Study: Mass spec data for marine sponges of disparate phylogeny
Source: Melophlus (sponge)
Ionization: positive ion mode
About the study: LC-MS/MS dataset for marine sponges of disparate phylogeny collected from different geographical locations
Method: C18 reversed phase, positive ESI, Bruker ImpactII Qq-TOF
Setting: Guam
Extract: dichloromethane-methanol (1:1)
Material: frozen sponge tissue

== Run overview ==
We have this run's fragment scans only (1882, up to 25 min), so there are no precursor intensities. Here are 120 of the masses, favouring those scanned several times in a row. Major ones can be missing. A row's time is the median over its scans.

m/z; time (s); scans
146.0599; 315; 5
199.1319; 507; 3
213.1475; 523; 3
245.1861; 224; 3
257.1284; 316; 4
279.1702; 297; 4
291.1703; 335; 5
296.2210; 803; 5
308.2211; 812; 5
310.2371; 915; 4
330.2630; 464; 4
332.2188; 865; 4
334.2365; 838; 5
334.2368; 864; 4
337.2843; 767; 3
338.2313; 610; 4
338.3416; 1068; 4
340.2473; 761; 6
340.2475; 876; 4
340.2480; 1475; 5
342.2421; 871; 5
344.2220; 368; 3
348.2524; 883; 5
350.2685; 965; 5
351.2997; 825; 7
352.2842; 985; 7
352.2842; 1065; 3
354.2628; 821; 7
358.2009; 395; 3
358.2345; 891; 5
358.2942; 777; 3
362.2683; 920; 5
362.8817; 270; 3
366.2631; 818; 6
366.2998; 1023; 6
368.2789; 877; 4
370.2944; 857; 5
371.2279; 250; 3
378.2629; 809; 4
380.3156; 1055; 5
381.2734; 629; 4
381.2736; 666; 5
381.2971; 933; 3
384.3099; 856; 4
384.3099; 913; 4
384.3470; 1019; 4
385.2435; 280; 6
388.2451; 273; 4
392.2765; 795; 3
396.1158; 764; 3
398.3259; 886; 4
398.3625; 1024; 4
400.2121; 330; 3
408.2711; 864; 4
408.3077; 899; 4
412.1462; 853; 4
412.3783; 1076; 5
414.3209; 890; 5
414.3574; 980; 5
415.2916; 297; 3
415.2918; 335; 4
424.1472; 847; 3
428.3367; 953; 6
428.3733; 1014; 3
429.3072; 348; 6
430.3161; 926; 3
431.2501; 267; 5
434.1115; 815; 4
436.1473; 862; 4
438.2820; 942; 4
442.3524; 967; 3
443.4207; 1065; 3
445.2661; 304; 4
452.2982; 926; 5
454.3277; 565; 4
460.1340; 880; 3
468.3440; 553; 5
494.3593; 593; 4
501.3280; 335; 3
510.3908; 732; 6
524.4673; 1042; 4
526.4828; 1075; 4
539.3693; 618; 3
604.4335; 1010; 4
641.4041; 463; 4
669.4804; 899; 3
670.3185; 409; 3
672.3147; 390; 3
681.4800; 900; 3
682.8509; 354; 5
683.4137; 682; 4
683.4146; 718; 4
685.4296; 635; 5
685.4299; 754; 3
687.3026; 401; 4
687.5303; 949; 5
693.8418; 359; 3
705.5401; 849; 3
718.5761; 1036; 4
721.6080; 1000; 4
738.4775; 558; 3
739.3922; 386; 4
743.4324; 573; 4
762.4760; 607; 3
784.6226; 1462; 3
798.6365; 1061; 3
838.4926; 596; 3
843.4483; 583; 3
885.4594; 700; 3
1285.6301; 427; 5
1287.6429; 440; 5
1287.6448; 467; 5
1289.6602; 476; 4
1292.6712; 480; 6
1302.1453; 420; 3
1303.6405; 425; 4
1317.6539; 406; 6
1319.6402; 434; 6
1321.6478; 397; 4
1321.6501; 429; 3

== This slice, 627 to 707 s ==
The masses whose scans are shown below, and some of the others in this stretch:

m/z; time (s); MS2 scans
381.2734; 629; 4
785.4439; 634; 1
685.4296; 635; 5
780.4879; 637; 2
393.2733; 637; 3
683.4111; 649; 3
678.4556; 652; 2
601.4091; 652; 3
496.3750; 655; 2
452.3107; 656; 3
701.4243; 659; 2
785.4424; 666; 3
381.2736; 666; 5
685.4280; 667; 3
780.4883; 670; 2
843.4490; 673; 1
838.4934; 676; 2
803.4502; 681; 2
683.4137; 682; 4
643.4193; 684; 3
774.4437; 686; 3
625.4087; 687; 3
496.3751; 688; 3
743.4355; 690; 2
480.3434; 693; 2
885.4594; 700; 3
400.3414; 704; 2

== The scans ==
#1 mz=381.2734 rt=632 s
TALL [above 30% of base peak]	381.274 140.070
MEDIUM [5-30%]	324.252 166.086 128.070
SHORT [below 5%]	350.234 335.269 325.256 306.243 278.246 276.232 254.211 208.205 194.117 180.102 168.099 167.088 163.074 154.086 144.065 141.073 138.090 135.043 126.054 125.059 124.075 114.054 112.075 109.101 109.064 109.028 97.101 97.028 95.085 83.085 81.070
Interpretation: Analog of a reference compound (CCCCCCCCCCCC(=O)c1c(O)c(C)n(C)c1O); mass difference +71.0371, +C3H5NO. Formula C21H36N2O4, [M+H]+. Treat the relationship as a lead only.
Peak formulas, by exact mass: m/z 381.274 precursor; m/z 335.269 C20H35N2O2+; m/z 194.117 C11H16NO2+; m/z 180.102 C10H14NO2+; m/z 166.086 C9H12NO2+; m/z 163.074 C10H11O2+; m/z 154.086 C8H12NO2+; m/z 140.070 C7H10NO2+; m/z 138.090 C8H12NO+; m/z 135.043 C8H7O2+; m/z 128.070 C6H10NO2+; m/z 126.054 C6H8NO2+; m/z 125.059 C7H9O2+; m/z 124.075 C7H10NO+; m/z 112.075 C6H10NO+; m/z 109.101 C8H13+; m/z 109.064 C7H9O+; m/z 109.028 C6H5O2+; m/z 97.101 C7H13+; m/z 97.028 C5H5O2+; m/z 95.085 C7H11+; m/z 83.085 C6H11+; m/z 81.070 C6H9+

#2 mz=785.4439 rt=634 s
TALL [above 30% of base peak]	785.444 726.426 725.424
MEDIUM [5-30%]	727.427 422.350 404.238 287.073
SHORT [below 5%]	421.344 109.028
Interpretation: Likely formula C42H66O12 ([M+Na]+, ion C42H66NaO12+). Class: Prenol lipids.
Peak formulas, by exact mass: m/z 785.444 precursor; m/z 109.028 C6H5O2+

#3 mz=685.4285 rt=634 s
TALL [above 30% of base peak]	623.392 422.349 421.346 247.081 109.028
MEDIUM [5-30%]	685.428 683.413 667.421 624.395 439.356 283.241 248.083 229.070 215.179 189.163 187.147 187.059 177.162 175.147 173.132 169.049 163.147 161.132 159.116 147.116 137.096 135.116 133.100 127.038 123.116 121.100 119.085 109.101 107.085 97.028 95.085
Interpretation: Ion formula C40H61O9+; adduct and structure open.
Peak formulas, by exact mass: m/z 685.428 precursor; m/z 667.421 C40H59O8+; m/z 623.392 C38H55O7+; m/z 439.356 C30H47O2+; m/z 421.346 C30H45O+; m/z 283.241 C21H31+; m/z 247.081 C10H15O7+; m/z 229.070 C10H13O6+; m/z 215.179 C16H23+; m/z 189.163 C14H21+; m/z 187.147 C14H19+; m/z 187.059 C8H11O5+; m/z 177.162 C13H21+; m/z 175.147 C13H19+; m/z 173.132 C13H17+; m/z 169.049 C8H9O4+; m/z 163.147 C12H19+; m/z 161.132 C12H17+; m/z 159.116 C12H15+; m/z 147.116 C11H15+; m/z 137.096 C9H13O+; m/z 135.116 C10H15+; m/z 133.100 C10H13+; m/z 127.038 C6H7O3+; m/z 123.116 C9H15+; m/z 121.100 C9H13+; m/z 119.085 C9H11+; m/z 109.101 C8H13+; m/z 109.028 C6H5O2+; m/z 107.085 C8H11+; m/z 97.028 C5H5O2+; m/z 95.085 C7H11+

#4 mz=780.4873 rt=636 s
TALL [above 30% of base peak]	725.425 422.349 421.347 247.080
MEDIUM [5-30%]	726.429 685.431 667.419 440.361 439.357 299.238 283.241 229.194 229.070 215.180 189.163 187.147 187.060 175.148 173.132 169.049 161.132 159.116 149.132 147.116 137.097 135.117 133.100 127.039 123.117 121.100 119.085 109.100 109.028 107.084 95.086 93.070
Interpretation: Appears at about the same time as scan 2, and the two masses fit one molecule, C42H66O12, as [M+Na]+ there and [M+NH4]+ here. The ion is then C42H70NO12+.
Peak formulas, by exact mass: m/z 685.431 C40H61O9+; m/z 667.419 C40H59O8+; m/z 439.357 C30H47O2+; m/z 421.347 C30H45O+; m/z 299.238 C21H31O+; m/z 283.241 C21H31+; m/z 247.080 C10H15O7+; m/z 229.194 C17H25+; m/z 229.070 C10H13O6+; m/z 215.180 C16H23+; m/z 189.163 C14H21+; m/z 187.147 C14H19+; m/z 187.060 C8H11O5+; m/z 175.148 C13H19+; m/z 173.132 C13H17+; m/z 169.049 C8H9O4+; m/z 161.132 C12H17+; m/z 159.116 C12H15+; m/z 149.132 C11H17+; m/z 147.116 C11H15+; m/z 137.097 C9H13O+; m/z 135.117 C10H15+; m/z 133.100 C10H13+; m/z 127.039 C6H7O3+; m/z 123.117 C9H15+; m/z 121.100 C9H13+; m/z 119.085 C9H11+; m/z 109.100 C8H13+; m/z 109.028 C6H5O2+; m/z 107.084 C8H11+; m/z 95.086 C7H11+; m/z 93.070 C7H9+

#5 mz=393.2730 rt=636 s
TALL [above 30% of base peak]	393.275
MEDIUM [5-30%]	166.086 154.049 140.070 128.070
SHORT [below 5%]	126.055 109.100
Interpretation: Tentative formulas, best first: C22H37N2O4+, score 0.76. Top candidate: [M+H]+ of C22H36N2O4. Assuming C22H37N2O4+: assigned product ions: 166.086 C9H12NO2+, 154.049 C7H8NO3+, 140.070 C7H10NO2+, 128.070 C6H10NO2+, 126.055 C6H8NO2+, 109.100 C8H13+.

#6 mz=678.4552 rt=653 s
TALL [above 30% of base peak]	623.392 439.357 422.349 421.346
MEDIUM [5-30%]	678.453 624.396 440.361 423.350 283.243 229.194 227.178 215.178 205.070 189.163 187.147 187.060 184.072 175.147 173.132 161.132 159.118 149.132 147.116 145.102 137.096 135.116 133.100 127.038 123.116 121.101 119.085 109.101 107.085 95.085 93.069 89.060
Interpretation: Ion formula C38H64NO9+; adduct and structure open.
Peak formulas, by exact mass: m/z 678.453 precursor; m/z 439.357 C30H47O2+; m/z 421.346 C30H45O+; m/z 283.243 C21H31+; m/z 229.194 C17H25+; m/z 227.178 C17H23+; m/z 215.178 C16H23+; m/z 205.070 C8H13O6+; m/z 189.163 C14H21+; m/z 187.147 C14H19+; m/z 187.060 C8H11O5+; m/z 175.147 C13H19+; m/z 173.132 C13H17+; m/z 161.132 C12H17+; m/z 159.118 C12H15+; m/z 149.132 C11H17+; m/z 147.116 C11H15+; m/z 145.102 C11H13+; m/z 137.096 C9H13O+; m/z 135.116 C10H15+; m/z 133.100 C10H13+; m/z 127.038 C6H7O3+; m/z 123.116 C9H15+; m/z 121.101 C9H13+; m/z 119.085 C9H11+; m/z 109.101 C8H13+; m/z 107.085 C8H11+; m/z 95.085 C7H11+; m/z 93.069 C7H9+

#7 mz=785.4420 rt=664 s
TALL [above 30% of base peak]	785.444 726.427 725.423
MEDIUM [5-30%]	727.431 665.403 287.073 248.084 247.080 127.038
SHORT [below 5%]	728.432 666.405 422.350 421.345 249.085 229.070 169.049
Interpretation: Likely formula C42H66O12 ([M+Na]+, ion C42H66NaO12+). Class: Prenol lipids.
Peak formulas, by exact mass: m/z 785.444 precursor; m/z 287.073 C10H16NaO8+; m/z 247.080 C10H15O7+; m/z 127.038 C6H7O3+

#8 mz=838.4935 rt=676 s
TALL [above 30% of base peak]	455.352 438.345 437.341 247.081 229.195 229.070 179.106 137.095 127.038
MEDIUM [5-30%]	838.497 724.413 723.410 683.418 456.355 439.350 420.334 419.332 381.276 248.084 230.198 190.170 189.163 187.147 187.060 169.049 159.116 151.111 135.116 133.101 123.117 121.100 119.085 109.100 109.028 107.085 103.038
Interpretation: Likely formula C44H68O14 ([M+NH4]+, ion C44H72NO14+). Class: Prenol lipids.
Peak formulas, by exact mass: m/z 838.497 precursor; m/z 723.410 C42H59O10+; m/z 683.418 C33H63O14+; m/z 455.352 C30H47O3+; m/z 437.341 C30H45O2+; m/z 419.332 C30H43O+; m/z 381.276 C26H37O2+; m/z 247.081 C10H15O7+; m/z 229.195 C17H25+; m/z 229.070 C10H13O6+; m/z 189.163 C14H21+; m/z 187.147 C14H19+; m/z 187.060 C8H11O5+; m/z 179.106 C11H15O2+; m/z 169.049 C8H9O4+; m/z 159.116 C12H15+; m/z 151.111 C10H15O+; m/z 137.095 C9H13O+; m/z 135.116 C10H15+; m/z 133.101 C10H13+; m/z 127.038 C6H7O3+; m/z 123.117 C9H15+; m/z 121.100 C9H13+; m/z 119.085 C9H11+; m/z 109.100 C8H13+; m/z 109.028 C6H5O2+; m/z 107.085 C8H11+; m/z 103.038 C4H7O3+

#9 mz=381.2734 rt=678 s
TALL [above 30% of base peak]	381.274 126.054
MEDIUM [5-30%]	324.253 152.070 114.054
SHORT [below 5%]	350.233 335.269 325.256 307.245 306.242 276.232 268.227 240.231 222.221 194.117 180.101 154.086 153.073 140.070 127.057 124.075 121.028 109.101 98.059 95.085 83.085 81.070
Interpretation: Likely formula C21H36N2O4 ([M+H]+, ion C21H37N2O4+).
Peak formulas, by exact mass: m/z 381.274 precursor; m/z 335.269 C20H35N2O2+; m/z 324.253 C19H34NO3+; m/z 306.242 C19H32NO2+; m/z 276.232 C18H30NO+; m/z 152.070 C8H10NO2+; m/z 140.070 C7H10NO2+; m/z 126.054 C6H8NO2+; m/z 124.075 C7H10NO+; m/z 114.054 C5H8NO2+; m/z 98.059 C5H8NO+

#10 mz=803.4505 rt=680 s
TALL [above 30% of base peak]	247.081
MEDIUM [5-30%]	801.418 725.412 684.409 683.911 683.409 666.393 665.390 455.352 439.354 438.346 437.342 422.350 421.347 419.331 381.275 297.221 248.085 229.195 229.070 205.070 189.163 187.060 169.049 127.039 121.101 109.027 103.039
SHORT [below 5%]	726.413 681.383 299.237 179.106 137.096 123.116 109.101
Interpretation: Low-mass fragments fit 121.101 C9H13+, 103.039 C4H7O3+.

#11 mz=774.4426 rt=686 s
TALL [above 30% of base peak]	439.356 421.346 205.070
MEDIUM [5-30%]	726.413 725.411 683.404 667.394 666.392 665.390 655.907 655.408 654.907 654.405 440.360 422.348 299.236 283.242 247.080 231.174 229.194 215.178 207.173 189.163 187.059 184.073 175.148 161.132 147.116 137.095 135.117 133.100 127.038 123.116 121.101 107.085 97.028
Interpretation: Low-mass fragments fit 161.132 C12H17+, 147.116 C11H15+, 135.117 C10H15+, 133.100 C10H13+, 121.101 C9H13+, 107.085 C8H11+.

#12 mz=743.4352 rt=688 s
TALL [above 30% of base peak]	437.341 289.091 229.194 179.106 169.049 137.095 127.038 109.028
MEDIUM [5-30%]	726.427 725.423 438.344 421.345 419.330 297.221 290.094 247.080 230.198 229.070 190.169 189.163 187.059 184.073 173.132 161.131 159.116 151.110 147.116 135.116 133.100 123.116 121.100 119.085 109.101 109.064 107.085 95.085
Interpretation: Ion formula C42H63O11+; adduct and structure open.
Peak formulas, by exact mass: m/z 725.423 C42H61O10+; m/z 437.341 C30H45O2+; m/z 421.345 C30H45O+; m/z 419.330 C30H43O+; m/z 297.221 C21H29O+; m/z 289.091 C12H17O8+; m/z 247.080 C10H15O7+; m/z 229.194 C17H25+; m/z 229.070 C10H13O6+; m/z 189.163 C14H21+; m/z 187.059 C8H11O5+; m/z 179.106 C11H15O2+; m/z 173.132 C13H17+; m/z 169.049 C8H9O4+; m/z 161.131 C12H17+; m/z 159.116 C12H15+; m/z 151.110 C10H15O+; m/z 147.116 C11H15+; m/z 137.095 C9H13O+; m/z 135.116 C10H15+; m/z 133.100 C10H13+; m/z 127.038 C6H7O3+; m/z 123.116 C9H15+; m/z 121.100 C9H13+; m/z 119.085 C9H11+; m/z 109.101 C8H13+; m/z 109.064 C7H9O+; m/z 109.028 C6H5O2+; m/z 107.085 C8H11+; m/z 95.085 C7H11+

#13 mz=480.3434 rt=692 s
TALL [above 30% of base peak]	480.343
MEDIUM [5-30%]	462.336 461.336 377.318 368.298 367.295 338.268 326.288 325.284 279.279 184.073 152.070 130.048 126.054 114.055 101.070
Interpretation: Low-mass fragments fit 114.055 C5H8NO2+, 101.070 C4H9N2O+.

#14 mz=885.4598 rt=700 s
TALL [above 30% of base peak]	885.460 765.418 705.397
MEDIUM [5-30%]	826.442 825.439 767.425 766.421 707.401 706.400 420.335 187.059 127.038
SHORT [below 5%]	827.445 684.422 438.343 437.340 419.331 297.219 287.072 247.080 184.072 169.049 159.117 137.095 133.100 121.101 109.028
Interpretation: Likely formula C46H70O15 ([M+Na]+, ion C46H70NaO15+).
Peak formulas, by exact mass: m/z 885.460 precursor; m/z 825.439 C44H66NaO13+; m/z 705.397 C40H58NaO9+; m/z 419.331 C30H43O+; m/z 287.072 C10H16NaO8+; m/z 187.059 C8H11O5+; m/z 127.038 C6H7O3+; m/z 109.028 C6H5O2+

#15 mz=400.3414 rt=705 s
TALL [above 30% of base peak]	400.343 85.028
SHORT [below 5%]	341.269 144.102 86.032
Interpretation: Ion formula C23H46NO4+; adduct and structure open. Class: Fatty Acyls.
Peak formulas, by exact mass: m/z 400.343 precursor; m/z 144.102 C7H14NO2+; m/z 85.028 C4H5O2+

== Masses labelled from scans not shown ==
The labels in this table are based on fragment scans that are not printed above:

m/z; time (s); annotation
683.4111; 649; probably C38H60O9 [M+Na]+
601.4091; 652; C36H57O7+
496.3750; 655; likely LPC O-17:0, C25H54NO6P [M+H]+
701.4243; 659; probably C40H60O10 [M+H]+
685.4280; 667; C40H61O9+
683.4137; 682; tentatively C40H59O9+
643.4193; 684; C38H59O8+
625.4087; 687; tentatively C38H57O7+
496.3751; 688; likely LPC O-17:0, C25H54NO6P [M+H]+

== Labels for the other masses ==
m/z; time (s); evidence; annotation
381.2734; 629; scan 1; probably C21H36N2O4 [M+H]+
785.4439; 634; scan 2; probably C42H66O12 [M+Na]+
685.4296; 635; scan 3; C40H61O9+
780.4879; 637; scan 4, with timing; probably [M+NH4]+ of the molecule that gives 785.4439 (C42H66O12)
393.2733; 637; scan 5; unlabelled
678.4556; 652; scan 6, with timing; probably [M+NH4]+ of the molecule that gives 683.4111 (C38H60O9)
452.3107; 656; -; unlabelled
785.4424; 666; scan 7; probably C42H66O12 [M+Na]+
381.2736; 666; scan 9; probably C21H36N2O4 [M+H]+
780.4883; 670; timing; probably [M+NH4]+ of the molecule that gives 785.4424 (C42H66O12)
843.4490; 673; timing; probably [M+Na]+ of the molecule that gives 838.4934 (C44H68O14)
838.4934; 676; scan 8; probably C44H68O14 [M+NH4]+
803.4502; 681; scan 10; unlabelled
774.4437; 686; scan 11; unlabelled
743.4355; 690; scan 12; C42H63O11+
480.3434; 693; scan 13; unlabelled
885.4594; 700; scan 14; probably C46H70O15 [M+Na]+
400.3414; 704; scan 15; C23H46NO4+

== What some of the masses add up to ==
- At 634 s, 2 masses probably come from one molecule, C42H66O12: 785.4439 [M+Na]+ and 780.4879 [M+NH4]+.
- At 649 s, 2 masses probably come from one molecule, C38H60O9: 683.4111 [M+Na]+ and 678.4556 [M+NH4]+.
- At 666 s, 2 masses probably come from one molecule, C42H66O12: 785.4424 [M+Na]+ and 780.4883 [M+NH4]+.
- At 676 s, 2 masses probably come from one molecule, C44H68O14: 838.4934 [M+NH4]+ and 843.4490 [M+Na]+.